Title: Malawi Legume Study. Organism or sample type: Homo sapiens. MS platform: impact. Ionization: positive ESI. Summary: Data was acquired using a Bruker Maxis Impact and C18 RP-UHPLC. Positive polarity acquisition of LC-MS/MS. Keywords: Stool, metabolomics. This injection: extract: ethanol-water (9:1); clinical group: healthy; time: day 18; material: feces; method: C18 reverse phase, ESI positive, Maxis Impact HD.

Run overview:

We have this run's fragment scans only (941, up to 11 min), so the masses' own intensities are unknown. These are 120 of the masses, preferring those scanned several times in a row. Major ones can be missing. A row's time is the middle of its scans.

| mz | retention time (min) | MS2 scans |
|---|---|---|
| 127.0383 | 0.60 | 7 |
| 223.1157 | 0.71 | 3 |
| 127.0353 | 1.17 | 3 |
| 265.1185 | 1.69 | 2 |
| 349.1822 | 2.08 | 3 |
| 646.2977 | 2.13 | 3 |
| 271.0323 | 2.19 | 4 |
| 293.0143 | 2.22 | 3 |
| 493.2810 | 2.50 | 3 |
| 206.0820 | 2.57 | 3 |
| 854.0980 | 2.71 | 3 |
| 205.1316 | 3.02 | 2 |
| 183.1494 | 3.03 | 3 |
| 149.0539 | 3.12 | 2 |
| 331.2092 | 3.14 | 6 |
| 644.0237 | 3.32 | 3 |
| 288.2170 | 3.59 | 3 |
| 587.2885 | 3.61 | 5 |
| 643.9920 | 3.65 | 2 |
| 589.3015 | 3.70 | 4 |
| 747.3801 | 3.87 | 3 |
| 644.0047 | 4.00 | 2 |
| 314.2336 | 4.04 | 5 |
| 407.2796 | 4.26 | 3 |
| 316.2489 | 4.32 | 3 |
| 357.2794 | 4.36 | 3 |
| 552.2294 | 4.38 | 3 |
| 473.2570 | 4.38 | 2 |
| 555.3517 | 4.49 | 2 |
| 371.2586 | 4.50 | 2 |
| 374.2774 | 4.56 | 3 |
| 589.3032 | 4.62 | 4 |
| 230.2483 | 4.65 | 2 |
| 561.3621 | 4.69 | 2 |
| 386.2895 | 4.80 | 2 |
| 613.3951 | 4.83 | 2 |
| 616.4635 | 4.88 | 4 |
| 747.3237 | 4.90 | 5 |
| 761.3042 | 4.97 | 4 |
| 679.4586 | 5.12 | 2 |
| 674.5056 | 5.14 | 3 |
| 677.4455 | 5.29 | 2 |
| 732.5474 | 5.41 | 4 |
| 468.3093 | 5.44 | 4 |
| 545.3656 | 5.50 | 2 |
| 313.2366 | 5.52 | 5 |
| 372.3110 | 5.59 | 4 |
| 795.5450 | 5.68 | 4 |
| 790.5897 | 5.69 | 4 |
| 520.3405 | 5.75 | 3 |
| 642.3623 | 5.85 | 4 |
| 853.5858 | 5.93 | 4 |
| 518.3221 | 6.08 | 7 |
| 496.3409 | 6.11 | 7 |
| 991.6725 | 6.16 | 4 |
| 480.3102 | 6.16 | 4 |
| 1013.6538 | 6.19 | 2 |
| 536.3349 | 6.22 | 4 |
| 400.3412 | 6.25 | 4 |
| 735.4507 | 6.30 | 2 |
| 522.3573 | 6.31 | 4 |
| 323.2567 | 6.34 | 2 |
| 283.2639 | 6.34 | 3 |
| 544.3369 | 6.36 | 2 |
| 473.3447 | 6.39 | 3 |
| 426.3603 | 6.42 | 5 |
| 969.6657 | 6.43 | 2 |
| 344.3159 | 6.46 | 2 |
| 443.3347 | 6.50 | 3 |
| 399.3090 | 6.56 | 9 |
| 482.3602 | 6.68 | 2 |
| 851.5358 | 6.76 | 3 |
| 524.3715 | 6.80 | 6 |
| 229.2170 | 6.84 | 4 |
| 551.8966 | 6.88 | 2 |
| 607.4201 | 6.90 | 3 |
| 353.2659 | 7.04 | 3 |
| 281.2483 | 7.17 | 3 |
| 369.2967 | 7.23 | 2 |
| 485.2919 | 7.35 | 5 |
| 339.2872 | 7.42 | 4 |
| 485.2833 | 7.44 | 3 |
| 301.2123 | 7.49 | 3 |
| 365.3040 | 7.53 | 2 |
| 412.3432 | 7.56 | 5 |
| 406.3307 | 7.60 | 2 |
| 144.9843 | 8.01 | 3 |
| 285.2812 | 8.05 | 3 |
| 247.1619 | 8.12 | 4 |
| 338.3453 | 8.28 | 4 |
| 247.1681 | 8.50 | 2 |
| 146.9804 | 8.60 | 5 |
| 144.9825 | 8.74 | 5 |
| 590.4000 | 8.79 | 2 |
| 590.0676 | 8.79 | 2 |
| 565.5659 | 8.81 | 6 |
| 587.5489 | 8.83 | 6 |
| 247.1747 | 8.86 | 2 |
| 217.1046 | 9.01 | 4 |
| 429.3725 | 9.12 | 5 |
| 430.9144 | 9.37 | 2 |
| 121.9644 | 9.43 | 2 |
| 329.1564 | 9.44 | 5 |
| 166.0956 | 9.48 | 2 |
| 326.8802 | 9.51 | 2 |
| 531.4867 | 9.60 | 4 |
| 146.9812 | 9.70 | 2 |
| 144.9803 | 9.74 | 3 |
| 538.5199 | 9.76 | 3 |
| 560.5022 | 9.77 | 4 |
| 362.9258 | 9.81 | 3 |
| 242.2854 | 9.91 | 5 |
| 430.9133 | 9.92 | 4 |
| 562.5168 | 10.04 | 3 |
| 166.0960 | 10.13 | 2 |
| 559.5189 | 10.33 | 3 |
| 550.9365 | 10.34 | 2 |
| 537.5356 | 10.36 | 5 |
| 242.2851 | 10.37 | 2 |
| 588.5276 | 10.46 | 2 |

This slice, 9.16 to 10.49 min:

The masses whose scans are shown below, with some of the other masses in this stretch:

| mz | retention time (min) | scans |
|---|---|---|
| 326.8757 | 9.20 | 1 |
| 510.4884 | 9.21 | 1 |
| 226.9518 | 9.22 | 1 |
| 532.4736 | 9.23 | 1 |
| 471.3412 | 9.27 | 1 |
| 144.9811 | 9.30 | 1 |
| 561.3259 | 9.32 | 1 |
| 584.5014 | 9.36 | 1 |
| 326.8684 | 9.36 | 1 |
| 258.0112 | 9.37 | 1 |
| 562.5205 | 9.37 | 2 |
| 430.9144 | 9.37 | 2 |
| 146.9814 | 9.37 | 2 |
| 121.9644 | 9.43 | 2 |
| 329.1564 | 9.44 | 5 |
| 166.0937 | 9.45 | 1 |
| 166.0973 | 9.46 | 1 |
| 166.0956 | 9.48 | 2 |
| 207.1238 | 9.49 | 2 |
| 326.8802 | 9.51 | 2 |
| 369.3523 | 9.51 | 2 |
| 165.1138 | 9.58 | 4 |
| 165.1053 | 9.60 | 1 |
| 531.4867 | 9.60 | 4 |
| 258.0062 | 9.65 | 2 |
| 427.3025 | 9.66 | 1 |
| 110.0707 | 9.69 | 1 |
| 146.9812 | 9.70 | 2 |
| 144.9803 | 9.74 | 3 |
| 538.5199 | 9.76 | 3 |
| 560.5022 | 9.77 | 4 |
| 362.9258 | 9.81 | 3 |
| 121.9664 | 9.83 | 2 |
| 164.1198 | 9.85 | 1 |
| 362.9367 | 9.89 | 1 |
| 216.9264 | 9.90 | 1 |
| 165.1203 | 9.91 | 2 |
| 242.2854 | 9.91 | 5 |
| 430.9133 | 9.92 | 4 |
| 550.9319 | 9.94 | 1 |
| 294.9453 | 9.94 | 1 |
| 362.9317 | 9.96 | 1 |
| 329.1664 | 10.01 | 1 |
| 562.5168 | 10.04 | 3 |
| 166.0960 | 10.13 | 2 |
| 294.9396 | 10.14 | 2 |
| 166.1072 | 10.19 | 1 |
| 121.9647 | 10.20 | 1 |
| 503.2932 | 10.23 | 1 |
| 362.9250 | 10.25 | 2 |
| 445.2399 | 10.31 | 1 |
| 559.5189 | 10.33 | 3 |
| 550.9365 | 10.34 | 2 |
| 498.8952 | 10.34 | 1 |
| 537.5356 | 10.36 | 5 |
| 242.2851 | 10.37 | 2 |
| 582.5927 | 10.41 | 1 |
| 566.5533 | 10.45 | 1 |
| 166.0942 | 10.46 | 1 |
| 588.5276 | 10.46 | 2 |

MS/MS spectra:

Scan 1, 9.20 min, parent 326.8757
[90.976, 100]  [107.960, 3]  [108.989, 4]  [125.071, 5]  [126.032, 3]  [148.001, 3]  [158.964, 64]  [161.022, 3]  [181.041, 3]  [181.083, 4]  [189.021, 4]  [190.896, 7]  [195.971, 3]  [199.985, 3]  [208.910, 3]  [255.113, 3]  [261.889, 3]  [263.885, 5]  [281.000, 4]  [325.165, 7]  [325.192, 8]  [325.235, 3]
Likely inorganic or metal-containing ion.

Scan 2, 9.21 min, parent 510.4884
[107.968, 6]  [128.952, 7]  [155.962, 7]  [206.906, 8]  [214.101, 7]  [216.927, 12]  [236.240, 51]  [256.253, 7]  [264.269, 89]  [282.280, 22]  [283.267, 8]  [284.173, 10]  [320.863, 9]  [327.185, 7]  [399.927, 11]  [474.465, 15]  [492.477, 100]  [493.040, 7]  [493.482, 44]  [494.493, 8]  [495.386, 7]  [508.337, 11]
ceramide; Cer 18:1;O2/14:0; C32H63NO3; [M+H]+. Double-bond positions are not determined.
Peak formulas, by exact mass:
  m/z 264.269 C18H34N+
  m/z 282.280 C18H36NO+
  m/z 474.465 C32H60NO+ loss of 2 H2O
  m/z 492.477 C32H62NO2+ loss of H2O

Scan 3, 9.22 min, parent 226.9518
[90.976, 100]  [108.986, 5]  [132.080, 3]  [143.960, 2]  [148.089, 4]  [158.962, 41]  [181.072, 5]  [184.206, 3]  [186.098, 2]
Likely salt cluster ion.

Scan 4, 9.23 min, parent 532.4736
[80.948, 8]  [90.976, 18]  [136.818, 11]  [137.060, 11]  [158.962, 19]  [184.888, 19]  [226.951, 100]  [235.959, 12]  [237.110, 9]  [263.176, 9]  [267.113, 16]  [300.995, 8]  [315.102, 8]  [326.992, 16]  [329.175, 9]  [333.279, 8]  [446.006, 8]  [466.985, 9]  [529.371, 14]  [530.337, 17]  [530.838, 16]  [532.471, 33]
Appears at about the same time as scan 2, and together they fit one molecule, C32H63NO3, as [M+H]+ there and [M+Na]+ here. That would make the ion C32H63NNaO3+.

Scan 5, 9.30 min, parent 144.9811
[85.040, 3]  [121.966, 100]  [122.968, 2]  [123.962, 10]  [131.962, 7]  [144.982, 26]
Likely inorganic or metal-containing ion.

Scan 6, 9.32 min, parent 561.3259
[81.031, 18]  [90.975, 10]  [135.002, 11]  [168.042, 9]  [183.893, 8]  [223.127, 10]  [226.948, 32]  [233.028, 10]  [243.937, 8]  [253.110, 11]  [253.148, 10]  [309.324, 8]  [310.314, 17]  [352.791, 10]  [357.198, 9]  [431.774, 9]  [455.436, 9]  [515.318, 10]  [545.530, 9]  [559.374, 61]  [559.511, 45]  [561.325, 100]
Neutral losses: CH2O2 to 515.318.

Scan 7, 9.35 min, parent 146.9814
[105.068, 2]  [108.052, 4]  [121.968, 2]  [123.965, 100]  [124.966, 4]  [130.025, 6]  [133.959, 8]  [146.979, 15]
Likely inorganic or metal-containing ion.

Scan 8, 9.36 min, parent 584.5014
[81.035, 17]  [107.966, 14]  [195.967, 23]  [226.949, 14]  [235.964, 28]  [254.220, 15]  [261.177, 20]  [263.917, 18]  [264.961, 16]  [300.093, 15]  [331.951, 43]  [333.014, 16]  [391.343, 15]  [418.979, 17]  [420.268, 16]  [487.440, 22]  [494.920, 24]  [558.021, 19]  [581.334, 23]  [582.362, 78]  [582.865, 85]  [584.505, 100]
The ion is C36H67NNaO3+. Another ion of the same compound would help confirm this. Some main peaks are unassigned, so the spectrum may be mixed.

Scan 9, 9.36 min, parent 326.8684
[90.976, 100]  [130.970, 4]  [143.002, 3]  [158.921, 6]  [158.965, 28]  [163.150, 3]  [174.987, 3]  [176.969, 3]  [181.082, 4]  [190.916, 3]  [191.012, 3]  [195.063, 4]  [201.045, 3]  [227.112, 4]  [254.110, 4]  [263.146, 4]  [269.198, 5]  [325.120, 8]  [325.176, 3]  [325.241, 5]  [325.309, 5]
Likely inorganic or metal-containing ion. This scan alone may not settle the call.

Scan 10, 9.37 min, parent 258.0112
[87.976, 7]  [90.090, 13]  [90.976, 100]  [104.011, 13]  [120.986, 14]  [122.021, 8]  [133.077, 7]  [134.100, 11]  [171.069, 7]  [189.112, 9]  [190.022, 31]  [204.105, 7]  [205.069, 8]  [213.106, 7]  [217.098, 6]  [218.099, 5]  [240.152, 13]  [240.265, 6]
Likely inorganic or metal-containing ion. This scan alone may not settle the call.

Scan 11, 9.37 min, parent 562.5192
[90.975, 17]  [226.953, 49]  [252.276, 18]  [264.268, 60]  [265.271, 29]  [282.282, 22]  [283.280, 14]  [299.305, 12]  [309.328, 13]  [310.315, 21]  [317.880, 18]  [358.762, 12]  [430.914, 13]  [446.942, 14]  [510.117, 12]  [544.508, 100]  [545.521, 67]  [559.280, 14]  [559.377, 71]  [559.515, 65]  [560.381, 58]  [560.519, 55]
Lipid: Cer 18:1;O2/18:2 (C36H67NO3, [M+H]+). Double-bond positions are not determined.
Peak formulas, by exact mass:
  m/z 264.268 C18H34N+
  m/z 544.508 C36H66NO2+ loss of H2O

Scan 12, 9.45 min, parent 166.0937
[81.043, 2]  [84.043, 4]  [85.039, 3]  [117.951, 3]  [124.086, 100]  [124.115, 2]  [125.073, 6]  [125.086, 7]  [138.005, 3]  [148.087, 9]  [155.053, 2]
Tentative composition C10H13O2+. The selected precursor is its M+1 isotope peak.

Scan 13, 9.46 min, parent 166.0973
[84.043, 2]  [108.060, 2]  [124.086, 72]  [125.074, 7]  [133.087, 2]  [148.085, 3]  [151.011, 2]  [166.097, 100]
Ion C8H12N3O+, likely [M+H]+ of C8H11N3O; structure open. This scan alone may not settle the call.
Peak formulas, by exact mass:
  m/z 124.086 C6H10N3+ loss of C2H2O
  m/z 166.097 C8H12N3O+ (precursor)

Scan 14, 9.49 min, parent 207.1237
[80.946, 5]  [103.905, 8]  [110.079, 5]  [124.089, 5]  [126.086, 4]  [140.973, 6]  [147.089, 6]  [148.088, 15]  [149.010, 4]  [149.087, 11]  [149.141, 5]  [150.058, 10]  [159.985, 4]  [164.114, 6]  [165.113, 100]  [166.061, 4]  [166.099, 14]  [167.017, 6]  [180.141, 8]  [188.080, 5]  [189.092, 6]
Ion C10H15N4O+, likely [M+H]+ of C10H14N4O; structure open. This scan alone may not settle the call.
Peak formulas, by exact mass:
  m/z 165.113 C8H13N4+ loss of C2H2O

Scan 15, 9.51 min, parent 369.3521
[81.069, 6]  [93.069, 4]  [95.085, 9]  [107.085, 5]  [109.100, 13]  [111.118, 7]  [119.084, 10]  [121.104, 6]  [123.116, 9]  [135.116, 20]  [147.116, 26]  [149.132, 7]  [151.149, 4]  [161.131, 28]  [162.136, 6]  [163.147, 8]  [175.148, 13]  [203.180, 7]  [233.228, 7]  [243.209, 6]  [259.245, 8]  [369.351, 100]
The ion is C27H45+. Likely class: Steroids and steroid derivatives.
Peak formulas, by exact mass:
  m/z 81.069 C6H9+
  m/z 95.085 C7H11+
  m/z 107.085 C8H11+
  m/z 111.118 C8H15+
  m/z 123.116 C9H15+
  m/z 135.116 C10H15+
  m/z 147.116 C11H15+
  m/z 149.132 C11H17+
  m/z 151.149 C11H19+
  m/z 175.148 C13H19+ loss of C14H26
  m/z 203.180 C15H23+ loss of C12H22
  m/z 233.228 C17H29+ loss of C10H16
  m/z 369.351 C27H45+ (precursor)

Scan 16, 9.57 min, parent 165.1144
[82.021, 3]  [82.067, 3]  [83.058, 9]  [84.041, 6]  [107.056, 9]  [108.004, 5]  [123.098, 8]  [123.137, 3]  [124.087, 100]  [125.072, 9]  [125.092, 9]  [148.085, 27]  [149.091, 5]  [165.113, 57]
Tentative composition C8H13N4+. This scan alone may not settle the call.
Peak formulas, by exact mass:
  m/z 124.087 C6H10N3+ loss of C2H3N
  m/z 165.113 C8H13N4+ (precursor)

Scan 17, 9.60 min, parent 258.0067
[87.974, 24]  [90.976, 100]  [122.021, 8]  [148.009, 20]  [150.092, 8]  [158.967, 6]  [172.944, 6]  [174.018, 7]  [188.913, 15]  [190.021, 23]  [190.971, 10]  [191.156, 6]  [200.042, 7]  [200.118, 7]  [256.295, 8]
Likely inorganic or metal-containing ion. This scan alone may not settle the call.

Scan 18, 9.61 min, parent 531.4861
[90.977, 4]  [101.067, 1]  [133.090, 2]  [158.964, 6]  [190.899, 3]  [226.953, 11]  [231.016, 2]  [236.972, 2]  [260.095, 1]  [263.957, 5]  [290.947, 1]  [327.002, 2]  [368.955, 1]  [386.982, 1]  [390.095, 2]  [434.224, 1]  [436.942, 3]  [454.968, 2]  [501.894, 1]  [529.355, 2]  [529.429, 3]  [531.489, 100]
The ion is C32H64N2NaO2+. Another ion of the same compound would help confirm this.

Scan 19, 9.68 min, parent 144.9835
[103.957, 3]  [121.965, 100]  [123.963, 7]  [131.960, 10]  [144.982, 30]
Tentative composition C5H2N2NaS+. This spectrum alone may not be enough to confirm it. Some main peaks are unassigned, so the spectrum may be mixed.

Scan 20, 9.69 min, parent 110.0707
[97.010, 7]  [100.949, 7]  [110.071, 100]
Tentative composition C5H8N3+. This scan alone may not settle the call.

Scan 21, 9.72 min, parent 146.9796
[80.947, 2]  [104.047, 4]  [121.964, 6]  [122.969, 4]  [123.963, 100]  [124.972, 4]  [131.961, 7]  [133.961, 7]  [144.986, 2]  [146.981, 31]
Likely inorganic or metal-containing ion.

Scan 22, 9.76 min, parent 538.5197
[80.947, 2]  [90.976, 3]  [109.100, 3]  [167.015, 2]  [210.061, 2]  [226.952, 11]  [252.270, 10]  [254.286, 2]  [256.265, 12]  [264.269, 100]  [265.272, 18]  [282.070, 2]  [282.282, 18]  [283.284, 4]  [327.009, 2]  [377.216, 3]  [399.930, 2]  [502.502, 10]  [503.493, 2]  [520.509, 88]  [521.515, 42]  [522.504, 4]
Fragments are those of a ceramide. Mass fits Cer 18:1;O2/16:0, C34H67NO3, as [M+H]+.
Peak formulas, by exact mass:
  m/z 252.270 C17H34N+
  m/z 256.265 C16H34NO+
  m/z 264.269 C18H34N+
  m/z 502.502 C34H64NO+ loss of 2 H2O
  m/z 520.509 C34H66NO2+ loss of H2O

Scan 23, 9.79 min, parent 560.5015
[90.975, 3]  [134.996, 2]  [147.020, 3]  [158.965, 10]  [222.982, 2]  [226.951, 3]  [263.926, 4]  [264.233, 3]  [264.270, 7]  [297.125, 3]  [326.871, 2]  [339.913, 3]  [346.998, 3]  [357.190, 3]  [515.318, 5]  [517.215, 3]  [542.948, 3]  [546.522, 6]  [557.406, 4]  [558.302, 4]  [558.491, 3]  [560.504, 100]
Comes out with scan 22, and together they fit one molecule, C34H67NO3, as [M+H]+ there and [M+Na]+ here. From this scan alone: Tentative composition C36H66NO3+. This scan alone may not settle the call.

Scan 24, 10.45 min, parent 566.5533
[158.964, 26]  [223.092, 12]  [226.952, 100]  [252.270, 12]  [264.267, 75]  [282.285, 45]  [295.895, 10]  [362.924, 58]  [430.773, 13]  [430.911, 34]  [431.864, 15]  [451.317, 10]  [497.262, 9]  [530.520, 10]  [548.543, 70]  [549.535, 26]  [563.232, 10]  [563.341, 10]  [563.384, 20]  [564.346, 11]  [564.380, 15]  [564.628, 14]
Tentative composition C36H72NO3+. Some main peaks are unassigned, so the spectrum may be mixed.

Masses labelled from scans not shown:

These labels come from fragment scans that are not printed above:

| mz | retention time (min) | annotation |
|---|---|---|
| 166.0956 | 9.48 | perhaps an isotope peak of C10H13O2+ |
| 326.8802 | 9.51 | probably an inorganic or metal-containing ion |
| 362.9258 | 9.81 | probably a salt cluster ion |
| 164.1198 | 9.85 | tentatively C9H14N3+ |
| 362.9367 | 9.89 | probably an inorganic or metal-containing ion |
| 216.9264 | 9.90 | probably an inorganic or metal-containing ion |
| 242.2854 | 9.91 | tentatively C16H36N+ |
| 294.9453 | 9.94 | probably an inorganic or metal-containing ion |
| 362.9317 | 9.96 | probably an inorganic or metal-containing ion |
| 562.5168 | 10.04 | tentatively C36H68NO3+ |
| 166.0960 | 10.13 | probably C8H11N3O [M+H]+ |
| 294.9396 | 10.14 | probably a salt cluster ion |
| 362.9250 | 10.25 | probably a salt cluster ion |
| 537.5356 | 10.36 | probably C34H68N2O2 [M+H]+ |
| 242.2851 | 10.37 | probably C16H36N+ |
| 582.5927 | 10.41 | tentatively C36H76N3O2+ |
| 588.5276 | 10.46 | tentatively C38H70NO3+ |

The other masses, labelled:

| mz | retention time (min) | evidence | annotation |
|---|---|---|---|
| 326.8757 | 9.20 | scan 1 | probably an inorganic or metal-containing ion |
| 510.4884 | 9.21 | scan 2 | Cer 18:1;O2/14:0, C32H63NO3 [M+H]+ |
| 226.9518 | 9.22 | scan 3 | probably a salt cluster ion |
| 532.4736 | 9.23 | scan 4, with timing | probably [M+Na]+ of the molecule that gives 510.4884 (Cer 18:1;O2/14:0) |
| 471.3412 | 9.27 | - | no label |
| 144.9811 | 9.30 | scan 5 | probably an inorganic or metal-containing ion |
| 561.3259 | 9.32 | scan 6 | no label |
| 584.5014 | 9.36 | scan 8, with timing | probably [M+Na]+ of the molecule that gives 562.5205 (Cer 18:1;O2/18:2) |
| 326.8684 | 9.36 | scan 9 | probably an inorganic or metal-containing ion |
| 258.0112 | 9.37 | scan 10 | probably an inorganic or metal-containing ion |
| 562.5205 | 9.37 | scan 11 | Cer 18:1;O2/18:2, C36H67NO3 [M+H]+ |
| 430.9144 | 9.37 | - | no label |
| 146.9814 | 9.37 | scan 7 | probably an inorganic or metal-containing ion |
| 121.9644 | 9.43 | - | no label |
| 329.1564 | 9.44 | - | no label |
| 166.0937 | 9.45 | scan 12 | perhaps an isotope peak of C10H13O2+ |
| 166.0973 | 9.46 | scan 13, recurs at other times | probably C8H11N3O [M+H]+ (perhaps background, or a peak's tail) |
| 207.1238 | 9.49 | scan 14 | probably C10H14N4O [M+H]+ |
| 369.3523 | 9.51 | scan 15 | C27H45+ |
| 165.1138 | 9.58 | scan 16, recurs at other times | tentatively C8H13N4+ (perhaps background, or a peak's tail) |
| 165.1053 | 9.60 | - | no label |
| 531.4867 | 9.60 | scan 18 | probably C32H64N2NaO2+ |
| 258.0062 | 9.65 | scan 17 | probably an inorganic or metal-containing ion |
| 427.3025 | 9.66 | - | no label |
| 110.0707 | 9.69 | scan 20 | tentatively C5H8N3+ |
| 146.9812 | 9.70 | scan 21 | probably an inorganic or metal-containing ion |
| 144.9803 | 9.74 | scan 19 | tentatively C5H2N2NaS+ (the spectrum may be mixed) |
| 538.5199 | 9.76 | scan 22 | Cer 18:1;O2/16:0, C34H67NO3 [M+H]+ |
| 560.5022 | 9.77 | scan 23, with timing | tentatively C36H66NO3+, though it may just be [M+Na]+ of the molecule that gives 538.5199 (Cer 18:1;O2/16:0) |
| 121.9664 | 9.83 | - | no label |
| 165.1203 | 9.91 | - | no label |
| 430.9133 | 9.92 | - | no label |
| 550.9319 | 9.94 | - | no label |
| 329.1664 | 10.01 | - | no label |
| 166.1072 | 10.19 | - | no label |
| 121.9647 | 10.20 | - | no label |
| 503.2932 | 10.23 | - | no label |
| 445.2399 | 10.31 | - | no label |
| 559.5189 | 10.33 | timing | probably [M+Na]+ of the molecule that gives 537.5356 (C34H68N2O2) |
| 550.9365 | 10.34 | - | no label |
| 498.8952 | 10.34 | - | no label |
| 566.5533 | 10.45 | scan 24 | tentatively C36H72NO3+ (the spectrum may be mixed) |
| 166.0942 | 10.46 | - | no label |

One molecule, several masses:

- At 9.21 min, 2 masses probably come from one molecule, Cer 18:1;O2/14:0 (C32H63NO3): 510.4884 [M+H]+ and 532.4736 [M+Na]+.
- At 9.37 min, 2 masses probably come from one molecule, Cer 18:1;O2/18:2 (C36H67NO3): 562.5205 [M+H]+ and 584.5014 [M+Na]+.
- At 10.36 min, 2 masses probably come from one molecule, C34H68N2O2: 537.5356 [M+H]+ and 559.5189 [M+Na]+.